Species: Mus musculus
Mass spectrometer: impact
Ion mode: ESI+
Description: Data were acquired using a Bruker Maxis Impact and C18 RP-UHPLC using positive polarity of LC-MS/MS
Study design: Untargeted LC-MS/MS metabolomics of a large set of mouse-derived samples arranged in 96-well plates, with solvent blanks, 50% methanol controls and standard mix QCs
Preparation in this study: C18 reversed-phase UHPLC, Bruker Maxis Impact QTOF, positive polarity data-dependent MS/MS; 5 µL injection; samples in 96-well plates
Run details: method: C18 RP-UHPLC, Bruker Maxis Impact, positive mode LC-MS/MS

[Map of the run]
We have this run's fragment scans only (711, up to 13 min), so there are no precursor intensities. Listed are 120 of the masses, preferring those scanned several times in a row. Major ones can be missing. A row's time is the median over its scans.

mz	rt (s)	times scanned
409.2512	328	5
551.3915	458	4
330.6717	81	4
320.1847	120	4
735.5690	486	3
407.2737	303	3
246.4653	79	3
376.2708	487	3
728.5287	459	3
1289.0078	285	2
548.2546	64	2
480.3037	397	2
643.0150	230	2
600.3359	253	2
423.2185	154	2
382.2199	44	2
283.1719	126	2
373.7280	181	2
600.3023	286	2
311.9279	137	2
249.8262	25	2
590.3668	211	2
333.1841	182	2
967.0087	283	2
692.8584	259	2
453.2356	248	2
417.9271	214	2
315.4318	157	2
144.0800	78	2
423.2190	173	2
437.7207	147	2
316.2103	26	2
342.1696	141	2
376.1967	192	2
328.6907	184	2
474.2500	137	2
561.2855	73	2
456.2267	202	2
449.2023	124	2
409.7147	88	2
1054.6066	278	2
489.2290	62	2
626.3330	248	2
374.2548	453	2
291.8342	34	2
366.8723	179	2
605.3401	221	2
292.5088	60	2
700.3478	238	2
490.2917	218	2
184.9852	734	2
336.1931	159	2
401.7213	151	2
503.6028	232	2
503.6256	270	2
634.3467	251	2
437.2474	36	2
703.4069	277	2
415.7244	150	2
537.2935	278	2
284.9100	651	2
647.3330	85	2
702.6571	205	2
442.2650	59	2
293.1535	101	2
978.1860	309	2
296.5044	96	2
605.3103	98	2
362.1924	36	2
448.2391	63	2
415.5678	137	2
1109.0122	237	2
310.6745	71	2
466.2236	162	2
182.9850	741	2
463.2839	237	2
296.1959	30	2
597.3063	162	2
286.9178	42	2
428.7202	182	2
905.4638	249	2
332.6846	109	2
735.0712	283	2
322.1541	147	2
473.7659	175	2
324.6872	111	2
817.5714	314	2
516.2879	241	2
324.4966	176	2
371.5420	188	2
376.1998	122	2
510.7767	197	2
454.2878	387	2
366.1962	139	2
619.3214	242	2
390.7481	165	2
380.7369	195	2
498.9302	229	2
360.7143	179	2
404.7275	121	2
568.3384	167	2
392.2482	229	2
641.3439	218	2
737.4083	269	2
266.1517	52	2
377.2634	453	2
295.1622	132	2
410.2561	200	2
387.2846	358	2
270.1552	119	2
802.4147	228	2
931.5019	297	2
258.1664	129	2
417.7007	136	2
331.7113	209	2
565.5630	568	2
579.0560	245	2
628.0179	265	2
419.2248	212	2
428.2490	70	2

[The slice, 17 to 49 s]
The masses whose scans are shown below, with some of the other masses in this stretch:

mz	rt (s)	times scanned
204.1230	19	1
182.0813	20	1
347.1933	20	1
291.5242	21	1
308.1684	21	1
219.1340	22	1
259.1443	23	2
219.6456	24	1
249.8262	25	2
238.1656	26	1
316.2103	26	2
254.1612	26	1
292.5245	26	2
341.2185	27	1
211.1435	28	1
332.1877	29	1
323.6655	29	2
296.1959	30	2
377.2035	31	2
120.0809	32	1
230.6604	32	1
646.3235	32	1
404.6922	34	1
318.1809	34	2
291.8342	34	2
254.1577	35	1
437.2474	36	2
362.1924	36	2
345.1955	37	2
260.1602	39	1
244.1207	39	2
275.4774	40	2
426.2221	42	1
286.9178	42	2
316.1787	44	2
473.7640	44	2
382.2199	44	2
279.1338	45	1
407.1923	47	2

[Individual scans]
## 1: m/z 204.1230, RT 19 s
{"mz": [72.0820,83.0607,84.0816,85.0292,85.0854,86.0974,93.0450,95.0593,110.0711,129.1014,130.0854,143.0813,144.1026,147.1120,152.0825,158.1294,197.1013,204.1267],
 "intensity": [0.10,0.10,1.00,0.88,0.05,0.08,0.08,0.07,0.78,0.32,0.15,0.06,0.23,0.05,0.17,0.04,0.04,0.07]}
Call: Tentative composition C9H18NO4+. A better scan would help confirm this.
Assigned peaks:
- 144.1026 = C7H14NO2+
- 130.0854 = C6H12NO2+
- 86.0974 = C5H12N+
- 85.0292 = C4H5O2+
- 84.0816 = C5H10N+
- 72.0820 = C4H10N+

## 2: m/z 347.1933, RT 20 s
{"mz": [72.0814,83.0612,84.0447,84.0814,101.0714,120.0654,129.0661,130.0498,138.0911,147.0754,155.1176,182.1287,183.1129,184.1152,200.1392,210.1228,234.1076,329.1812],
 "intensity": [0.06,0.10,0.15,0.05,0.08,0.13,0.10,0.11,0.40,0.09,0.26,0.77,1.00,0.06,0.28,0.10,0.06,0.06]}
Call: [M+H]+ of C14H26N4O6; a weak lead is Gln-Val-Thr, CC(C)C(NC(=O)C(N)CCC(N)=O)C(=O)NC(C(=O)O)C(C)O or something close to it.
Assigned peaks:
- 329.1812 = C14H25N4O5+
- 234.1076 = C8H16N3O5+
- 210.1228 = C10H16N3O2+
- 200.1392 = C9H18N3O2+
- 183.1129 = C9H15N2O2+
- 182.1287 = C9H16N3O+
- 155.1176 = C8H15N2O+
- 147.0754 = C5H11N2O3+
- 138.0911 = C8H12NO+
- 130.0498 = C5H8NO3+
- 129.0661 = C5H9N2O2+
- 101.0714 = C4H9N2O+
- 84.0814 = C5H10N+
- 84.0447 = C4H6NO+
- 83.0612 = C4H7N2+
- 72.0814 = C4H10N+

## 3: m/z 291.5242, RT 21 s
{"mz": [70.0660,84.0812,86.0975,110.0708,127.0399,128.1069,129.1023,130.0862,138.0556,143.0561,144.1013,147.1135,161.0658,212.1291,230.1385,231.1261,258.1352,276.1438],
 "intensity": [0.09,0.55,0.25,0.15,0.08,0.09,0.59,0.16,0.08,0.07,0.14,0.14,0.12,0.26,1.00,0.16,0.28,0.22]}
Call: Fragments with one fitting formula: 86.0975 C5H12N+, 84.0812 C5H10N+, 70.0660 C4H8N+.

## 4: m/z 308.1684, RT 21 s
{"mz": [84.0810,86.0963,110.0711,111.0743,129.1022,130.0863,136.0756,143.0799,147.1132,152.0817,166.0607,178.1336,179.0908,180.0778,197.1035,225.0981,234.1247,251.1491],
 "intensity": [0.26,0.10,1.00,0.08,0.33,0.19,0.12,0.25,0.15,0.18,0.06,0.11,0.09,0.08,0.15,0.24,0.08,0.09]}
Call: Fragments with one fitting formula: 86.0963 C5H12N+, 84.0810 C5H10N+.

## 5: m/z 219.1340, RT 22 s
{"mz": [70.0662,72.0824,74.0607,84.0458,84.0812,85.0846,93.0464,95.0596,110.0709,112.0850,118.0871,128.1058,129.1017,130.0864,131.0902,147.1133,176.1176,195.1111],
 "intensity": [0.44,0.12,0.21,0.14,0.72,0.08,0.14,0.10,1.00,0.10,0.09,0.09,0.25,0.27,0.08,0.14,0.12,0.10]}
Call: Tentative composition C9H19N2O4+. Class: Carboxylic acids and derivatives.
Assigned peaks:
- 147.1133 = C6H15N2O2+
- 130.0864 = C6H12NO2+
- 128.1058 = C7H14NO+
- 118.0871 = C5H12NO2+
- 95.0596 = C5H7N2+
- 84.0812 = C5H10N+
- 84.0458 = C4H6NO+
- 74.0607 = C3H8NO+
- 70.0662 = C4H8N+

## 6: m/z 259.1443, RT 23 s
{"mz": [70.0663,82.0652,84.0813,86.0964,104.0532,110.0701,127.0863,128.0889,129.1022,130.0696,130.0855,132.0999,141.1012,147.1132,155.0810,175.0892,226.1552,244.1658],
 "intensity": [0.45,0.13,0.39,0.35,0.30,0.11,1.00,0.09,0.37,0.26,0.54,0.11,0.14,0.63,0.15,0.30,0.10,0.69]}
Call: Fragments with one fitting formula: 86.0964 C5H12N+, 84.0813 C5H10N+, 70.0663 C4H8N+.

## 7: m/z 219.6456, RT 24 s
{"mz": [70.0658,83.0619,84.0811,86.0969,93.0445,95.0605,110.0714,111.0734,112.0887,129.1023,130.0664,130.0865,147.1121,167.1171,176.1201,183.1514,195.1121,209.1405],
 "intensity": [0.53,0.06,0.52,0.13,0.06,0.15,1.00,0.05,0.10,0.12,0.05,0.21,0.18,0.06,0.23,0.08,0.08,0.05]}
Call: Unknown.

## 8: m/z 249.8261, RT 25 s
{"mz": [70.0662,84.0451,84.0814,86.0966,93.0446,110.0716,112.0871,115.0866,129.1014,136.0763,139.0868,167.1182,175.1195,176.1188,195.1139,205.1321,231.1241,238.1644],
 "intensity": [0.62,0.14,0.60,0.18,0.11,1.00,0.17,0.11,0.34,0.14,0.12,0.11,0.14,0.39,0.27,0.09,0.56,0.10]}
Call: No confident match or formula.

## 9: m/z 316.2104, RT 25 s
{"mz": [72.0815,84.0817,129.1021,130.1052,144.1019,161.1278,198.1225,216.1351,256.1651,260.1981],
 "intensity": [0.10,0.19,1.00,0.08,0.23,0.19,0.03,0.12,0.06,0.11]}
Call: Fragments with one fitting formula: 84.0817 C5H10N+, 72.0815 C4H10N+.

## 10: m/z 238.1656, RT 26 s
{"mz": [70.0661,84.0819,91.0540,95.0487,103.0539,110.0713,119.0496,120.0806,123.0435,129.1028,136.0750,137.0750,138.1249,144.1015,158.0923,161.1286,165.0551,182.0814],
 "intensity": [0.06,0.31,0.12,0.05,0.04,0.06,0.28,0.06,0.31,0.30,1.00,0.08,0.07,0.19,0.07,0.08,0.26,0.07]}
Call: Fragments with one fitting formula: 84.0819 C5H10N+, 70.0661 C4H8N+.

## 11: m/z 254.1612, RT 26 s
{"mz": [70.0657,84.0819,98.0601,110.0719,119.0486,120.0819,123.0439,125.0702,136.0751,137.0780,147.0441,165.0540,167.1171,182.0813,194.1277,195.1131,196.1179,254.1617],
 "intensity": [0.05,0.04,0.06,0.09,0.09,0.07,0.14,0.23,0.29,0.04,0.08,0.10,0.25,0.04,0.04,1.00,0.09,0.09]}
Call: [M+H]+ of C11H19N5O2; a weak lead is Verpacamide A, NC(N)=NCCCC1NC(=O)C2CCCN2C1=O or something close to it. Class: Carboxylic acids and derivatives.
Assigned peaks:
- 254.1617 = C11H20N5O2+ precursor
- 195.1131 = C10H15N2O2+
- 167.1171 = C9H15N2O+
- 136.0751 = C8H10NO+
- 125.0702 = C6H9N2O+
- 123.0439 = C7H7O2+
- 119.0486 = C8H7O+
- 110.0719 = C5H8N3+
- 98.0601 = C5H8NO+
- 70.0657 = C4H8N+

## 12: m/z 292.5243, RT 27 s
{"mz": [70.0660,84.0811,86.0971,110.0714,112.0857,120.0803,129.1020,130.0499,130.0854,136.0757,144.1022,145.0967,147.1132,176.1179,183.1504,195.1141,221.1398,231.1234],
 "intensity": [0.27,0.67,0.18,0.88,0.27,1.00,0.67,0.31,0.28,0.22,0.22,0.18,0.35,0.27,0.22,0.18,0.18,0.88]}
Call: Fragments with one fitting formula: 86.0971 C5H12N+, 84.0811 C5H10N+, 70.0660 C4H8N+.

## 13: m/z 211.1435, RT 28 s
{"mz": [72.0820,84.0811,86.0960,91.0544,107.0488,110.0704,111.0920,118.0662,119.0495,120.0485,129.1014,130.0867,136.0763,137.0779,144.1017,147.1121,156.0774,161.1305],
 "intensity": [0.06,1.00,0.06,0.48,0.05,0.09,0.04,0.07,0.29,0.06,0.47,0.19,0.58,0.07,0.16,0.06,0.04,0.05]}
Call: Ion C11H19N2O2+, likely [M+H]+ of C11H18N2O2; structure open.
Assigned peaks:
- 147.1121 = C6H15N2O2+
- 144.1017 = C7H14NO2+
- 136.0763 = C8H10NO+
- 130.0867 = C6H12NO2+
- 119.0495 = C8H7O+
- 118.0662 = C8H8N+
- 111.0920 = C6H11N2+
- 107.0488 = C7H7O+
- 91.0544 = C7H7+
- 86.0960 = C5H12N+
- 84.0811 = C5H10N+
- 72.0820 = C4H10N+

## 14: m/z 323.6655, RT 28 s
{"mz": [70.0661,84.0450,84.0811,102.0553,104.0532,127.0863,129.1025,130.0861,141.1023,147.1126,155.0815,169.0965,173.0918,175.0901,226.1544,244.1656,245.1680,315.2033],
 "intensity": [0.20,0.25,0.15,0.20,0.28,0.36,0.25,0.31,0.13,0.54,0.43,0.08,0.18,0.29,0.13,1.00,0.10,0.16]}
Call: Fragments with one fitting formula: 102.0553 C4H8NO2+, 84.0811 C5H10N+, 84.0450 C4H6NO+, 70.0661 C4H8N+.

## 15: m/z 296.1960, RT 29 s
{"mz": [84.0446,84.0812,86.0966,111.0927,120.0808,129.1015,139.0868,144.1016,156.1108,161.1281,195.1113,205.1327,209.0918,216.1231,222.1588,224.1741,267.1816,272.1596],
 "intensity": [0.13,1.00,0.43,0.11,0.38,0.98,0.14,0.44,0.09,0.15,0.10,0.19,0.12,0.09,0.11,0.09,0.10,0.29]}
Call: Neutral losses: C3H9NO2 to 205.1327. Fragments with one fitting formula: 111.0927 C6H11N2+, 86.0966 C5H12N+, 84.0812 C5H10N+, 84.0446 C4H6NO+. Ranked ion formulas (unconfirmed): C15H26N3O3+, score 0.47.

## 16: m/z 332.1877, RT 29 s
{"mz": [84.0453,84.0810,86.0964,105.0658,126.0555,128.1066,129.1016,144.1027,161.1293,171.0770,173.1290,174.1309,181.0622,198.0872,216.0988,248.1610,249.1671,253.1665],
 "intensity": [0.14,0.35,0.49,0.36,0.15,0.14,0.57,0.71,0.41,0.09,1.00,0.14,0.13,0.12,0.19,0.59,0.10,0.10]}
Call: Fragments with one fitting formula: 86.0964 C5H12N+, 84.0810 C5H10N+, 84.0453 C4H6NO+.

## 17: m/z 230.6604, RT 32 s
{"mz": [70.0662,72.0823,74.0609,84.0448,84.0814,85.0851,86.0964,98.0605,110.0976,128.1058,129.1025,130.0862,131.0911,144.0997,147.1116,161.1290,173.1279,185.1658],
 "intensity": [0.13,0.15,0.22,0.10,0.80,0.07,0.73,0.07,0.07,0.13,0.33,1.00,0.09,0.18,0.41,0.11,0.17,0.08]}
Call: Unknown.

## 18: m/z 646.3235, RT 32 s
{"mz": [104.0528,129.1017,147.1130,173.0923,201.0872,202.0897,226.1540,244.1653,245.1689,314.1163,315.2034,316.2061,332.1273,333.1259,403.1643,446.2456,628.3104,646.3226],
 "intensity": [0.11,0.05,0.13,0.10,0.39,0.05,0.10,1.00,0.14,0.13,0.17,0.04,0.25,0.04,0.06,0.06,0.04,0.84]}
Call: [M+H]+ of C27H47N7O9S; probably CSCCC(NC(=O)C(C)NC(=O)C(N)CCC(=O)O)C(=O)NC(C)C(=O)N1CCCC1C(=O)NC(CCCCN)C(=O)O or a near isomer. Class: Polypeptides.
Assigned peaks:
- 646.3226 = C27H48N7O9S+ precursor
- 628.3104 = C27H46N7O8S+
- 403.1643 = C16H27N4O6S+
- 244.1653 = C11H22N3O3+
- 226.1540 = C11H20N3O2+
- 173.0923 = C7H13N2O3+
- 147.1130 = C6H15N2O2+
- 104.0528 = C4H10NS+

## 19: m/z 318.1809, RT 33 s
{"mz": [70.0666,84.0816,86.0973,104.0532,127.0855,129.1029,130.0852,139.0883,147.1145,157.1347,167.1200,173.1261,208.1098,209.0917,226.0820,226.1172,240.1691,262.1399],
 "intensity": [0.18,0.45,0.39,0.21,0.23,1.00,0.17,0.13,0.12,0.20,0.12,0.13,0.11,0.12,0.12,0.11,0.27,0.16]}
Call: Fragments with one fitting formula: 157.1347 C8H17N2O+, 86.0973 C5H12N+, 84.0816 C5H10N+, 70.0666 C4H8N+. Ranked ion formulas (unconfirmed): C17H24N3O3+, score 0.44.

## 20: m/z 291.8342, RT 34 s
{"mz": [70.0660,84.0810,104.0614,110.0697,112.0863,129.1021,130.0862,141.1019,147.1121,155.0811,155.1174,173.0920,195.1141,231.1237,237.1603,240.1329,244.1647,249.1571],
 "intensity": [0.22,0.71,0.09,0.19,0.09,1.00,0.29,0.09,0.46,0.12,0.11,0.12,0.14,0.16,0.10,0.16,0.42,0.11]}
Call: Fragments with one fitting formula: 84.0810 C5H10N+, 70.0660 C4H8N+.

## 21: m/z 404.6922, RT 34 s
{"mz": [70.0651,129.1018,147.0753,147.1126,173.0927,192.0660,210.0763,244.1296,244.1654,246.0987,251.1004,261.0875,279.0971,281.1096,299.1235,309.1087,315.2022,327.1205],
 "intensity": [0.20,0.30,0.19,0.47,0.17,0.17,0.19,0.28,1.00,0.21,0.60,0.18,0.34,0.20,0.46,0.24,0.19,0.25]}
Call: Fragments with one fitting formula: 70.0651 C4H8N+.

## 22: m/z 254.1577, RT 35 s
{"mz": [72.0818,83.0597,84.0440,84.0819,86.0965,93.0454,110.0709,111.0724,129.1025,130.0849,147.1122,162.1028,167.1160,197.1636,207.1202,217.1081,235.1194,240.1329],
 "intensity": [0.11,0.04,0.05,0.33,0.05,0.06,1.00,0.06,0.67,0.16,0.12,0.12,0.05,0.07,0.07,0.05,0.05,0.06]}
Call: [M+H]+ of C11H19N5O2; a weak lead is Verpacamide A, NC(N)=NCCCC1NC(=O)C2CCCN2C1=O or something close to it. A better scan would help confirm this.
Assigned peaks:
- 162.1028 = C9H12N3+
- 147.1122 = C6H15N2O2+
- 130.0849 = C6H12NO2+
- 110.0709 = C5H8N3+
- 93.0454 = C5H5N2+
- 86.0965 = C5H12N+
- 84.0819 = C5H10N+
- 84.0440 = C4H6NO+
- 83.0597 = C4H7N2+
- 72.0818 = C4H10N+

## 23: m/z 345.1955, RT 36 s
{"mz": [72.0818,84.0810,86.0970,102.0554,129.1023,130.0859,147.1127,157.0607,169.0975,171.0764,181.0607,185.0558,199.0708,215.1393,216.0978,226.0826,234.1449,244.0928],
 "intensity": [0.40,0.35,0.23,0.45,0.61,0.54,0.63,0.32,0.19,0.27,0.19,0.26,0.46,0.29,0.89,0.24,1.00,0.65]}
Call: Fragments with one fitting formula: 102.0554 C4H8NO2+, 86.0970 C5H12N+, 84.0810 C5H10N+, 72.0818 C4H10N+.

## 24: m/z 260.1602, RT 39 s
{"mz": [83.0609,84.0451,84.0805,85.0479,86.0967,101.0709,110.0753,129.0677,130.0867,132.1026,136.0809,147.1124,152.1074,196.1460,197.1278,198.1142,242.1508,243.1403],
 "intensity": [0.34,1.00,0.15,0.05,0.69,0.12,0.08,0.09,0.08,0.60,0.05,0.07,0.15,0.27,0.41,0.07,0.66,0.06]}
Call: [M+H]+ of C11H21N3O4; a weak lead is Gln-Leu, CC(C)CC(NC(=O)C(N)CCC(N)=O)C(=O)O or something close to it.
Assigned peaks:
- 242.1508 = C11H20N3O3+
- 197.1278 = C10H17N2O2+
- 196.1460 = C10H18N3O+
- 152.1074 = C9H14NO+
- 147.1124 = C6H15N2O2+
- 132.1026 = C6H14NO2+
- 130.0867 = C6H12NO2+
- 129.0677 = C10H9+
- 101.0709 = C4H9N2O+
- 86.0967 = C5H12N+
- 84.0805 = C5H10N+
- 84.0451 = C4H6NO+
- 83.0609 = C4H7N2+

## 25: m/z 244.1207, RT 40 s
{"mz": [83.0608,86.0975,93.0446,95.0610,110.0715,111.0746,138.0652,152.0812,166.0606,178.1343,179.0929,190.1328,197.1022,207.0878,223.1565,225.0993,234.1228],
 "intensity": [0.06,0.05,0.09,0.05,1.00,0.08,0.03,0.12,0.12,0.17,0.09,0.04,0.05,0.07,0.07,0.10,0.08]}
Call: Fragments with one fitting formula: 86.0975 C5H12N+, 83.0608 C4H7N2+.

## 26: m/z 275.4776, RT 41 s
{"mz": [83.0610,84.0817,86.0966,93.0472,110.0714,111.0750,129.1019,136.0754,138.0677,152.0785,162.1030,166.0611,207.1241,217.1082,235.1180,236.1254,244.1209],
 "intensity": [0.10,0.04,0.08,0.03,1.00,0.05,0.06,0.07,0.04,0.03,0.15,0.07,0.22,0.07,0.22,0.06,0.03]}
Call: Not annotated.

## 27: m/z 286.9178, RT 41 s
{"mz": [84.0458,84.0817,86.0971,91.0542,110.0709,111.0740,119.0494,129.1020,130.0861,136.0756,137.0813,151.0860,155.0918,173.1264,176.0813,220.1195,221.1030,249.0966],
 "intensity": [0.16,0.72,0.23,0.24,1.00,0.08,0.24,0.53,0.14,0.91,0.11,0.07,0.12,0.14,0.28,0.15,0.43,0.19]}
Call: Fragments with one fitting formula: 86.0971 C5H12N+, 84.0817 C5H10N+, 84.0458 C4H6NO+.

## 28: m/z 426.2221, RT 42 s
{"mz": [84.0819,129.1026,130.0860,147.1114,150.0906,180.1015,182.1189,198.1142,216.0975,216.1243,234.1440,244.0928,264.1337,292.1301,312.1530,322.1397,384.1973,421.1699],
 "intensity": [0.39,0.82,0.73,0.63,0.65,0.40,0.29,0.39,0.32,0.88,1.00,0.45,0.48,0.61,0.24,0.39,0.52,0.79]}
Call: Fragments with one fitting formula: 84.0819 C5H10N+.

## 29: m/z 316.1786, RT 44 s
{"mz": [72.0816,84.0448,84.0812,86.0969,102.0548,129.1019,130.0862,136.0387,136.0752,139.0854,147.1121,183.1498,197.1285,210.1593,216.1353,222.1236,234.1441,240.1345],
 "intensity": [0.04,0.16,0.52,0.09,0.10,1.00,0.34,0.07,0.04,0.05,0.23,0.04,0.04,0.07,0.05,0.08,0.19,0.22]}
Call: Fragments with one fitting formula: 102.0548 C4H8NO2+, 86.0969 C5H12N+, 84.0812 C5H10N+, 84.0448 C4H6NO+.

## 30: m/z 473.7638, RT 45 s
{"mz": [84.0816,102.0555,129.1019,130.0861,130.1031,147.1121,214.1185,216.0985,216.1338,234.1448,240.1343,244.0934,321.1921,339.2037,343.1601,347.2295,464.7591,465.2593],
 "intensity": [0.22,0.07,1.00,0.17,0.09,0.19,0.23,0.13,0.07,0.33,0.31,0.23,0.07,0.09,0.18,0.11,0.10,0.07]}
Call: Fragments with one fitting formula: 102.0555 C4H8NO2+, 84.0816 C5H10N+.

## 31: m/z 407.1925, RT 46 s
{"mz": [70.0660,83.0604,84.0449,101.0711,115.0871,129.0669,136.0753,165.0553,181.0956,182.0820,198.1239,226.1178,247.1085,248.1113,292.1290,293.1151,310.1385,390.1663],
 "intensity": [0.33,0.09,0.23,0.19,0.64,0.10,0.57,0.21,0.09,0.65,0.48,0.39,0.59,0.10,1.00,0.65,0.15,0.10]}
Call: [M+H]+ of C19H26N4O6; probably Pro-Gln-Tyr, NC(=O)CCC(NC(=O)C1CCCN1)C(=O)NC(Cc1ccc(O)cc1)C(=O)O or a near isomer.
Assigned peaks:
- 390.1663 = C19H24N3O6+
- 310.1385 = C14H20N3O5+
- 292.1290 = C14H18N3O4+
- 226.1178 = C10H16N3O3+
- 198.1239 = C9H16N3O2+
- 182.0820 = C9H12NO3+
- 181.0956 = C9H13N2O2+
- 165.0553 = C9H9O3+
- 136.0753 = C8H10NO+
- 129.0669 = C5H9N2O2+
- 115.0871 = C5H11N2O+
- 101.0711 = C4H9N2O+
- 84.0449 = C4H6NO+
- 83.0604 = C4H7N2+
- 70.0660 = C4H8N+

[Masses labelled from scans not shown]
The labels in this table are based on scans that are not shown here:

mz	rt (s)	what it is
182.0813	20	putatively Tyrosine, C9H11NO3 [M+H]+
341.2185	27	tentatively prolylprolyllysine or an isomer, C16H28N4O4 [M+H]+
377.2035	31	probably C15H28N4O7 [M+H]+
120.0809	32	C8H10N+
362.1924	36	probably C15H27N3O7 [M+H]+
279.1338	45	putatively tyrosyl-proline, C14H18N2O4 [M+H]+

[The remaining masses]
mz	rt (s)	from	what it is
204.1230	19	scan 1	tentatively C9H18NO4+
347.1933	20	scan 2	tentatively Gln-Val-Thr or an isomer, C14H26N4O6 [M+H]+
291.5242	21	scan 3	unknown
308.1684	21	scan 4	unknown
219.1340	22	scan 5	tentatively C9H19N2O4+
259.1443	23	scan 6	unknown
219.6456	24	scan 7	unknown
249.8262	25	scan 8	unknown
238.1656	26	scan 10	unknown
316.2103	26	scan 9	unknown
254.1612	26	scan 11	tentatively Verpacamide A or an isomer, C11H19N5O2 [M+H]+
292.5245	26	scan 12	unknown
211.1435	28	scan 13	probably C11H18N2O2 [M+H]+
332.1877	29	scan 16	unknown
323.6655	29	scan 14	unknown
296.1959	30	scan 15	unknown
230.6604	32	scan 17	unknown
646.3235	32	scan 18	likely CSCCC(NC(=O)C(C)NC(=O)C(N)CCC(=O)O)C(=O)NC(C)C(=O)N1CCCC1C(=O)NC(CCCCN)C(=O)O or an isomer, C27H47N7O9S [M+H]+
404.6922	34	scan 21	unknown
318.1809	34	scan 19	unknown
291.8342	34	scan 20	unknown
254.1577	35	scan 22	tentatively Verpacamide A or an isomer, C11H19N5O2 [M+H]+
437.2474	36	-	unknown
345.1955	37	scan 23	unknown
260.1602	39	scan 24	tentatively Gln-Leu or an isomer, C11H21N3O4 [M+H]+
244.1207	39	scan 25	unknown
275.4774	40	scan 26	unknown
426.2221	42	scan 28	unknown
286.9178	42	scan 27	unknown
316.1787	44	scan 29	unknown
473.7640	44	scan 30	unknown
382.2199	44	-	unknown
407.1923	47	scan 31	likely Pro-Gln-Tyr or an isomer, C19H26N4O6 [M+H]+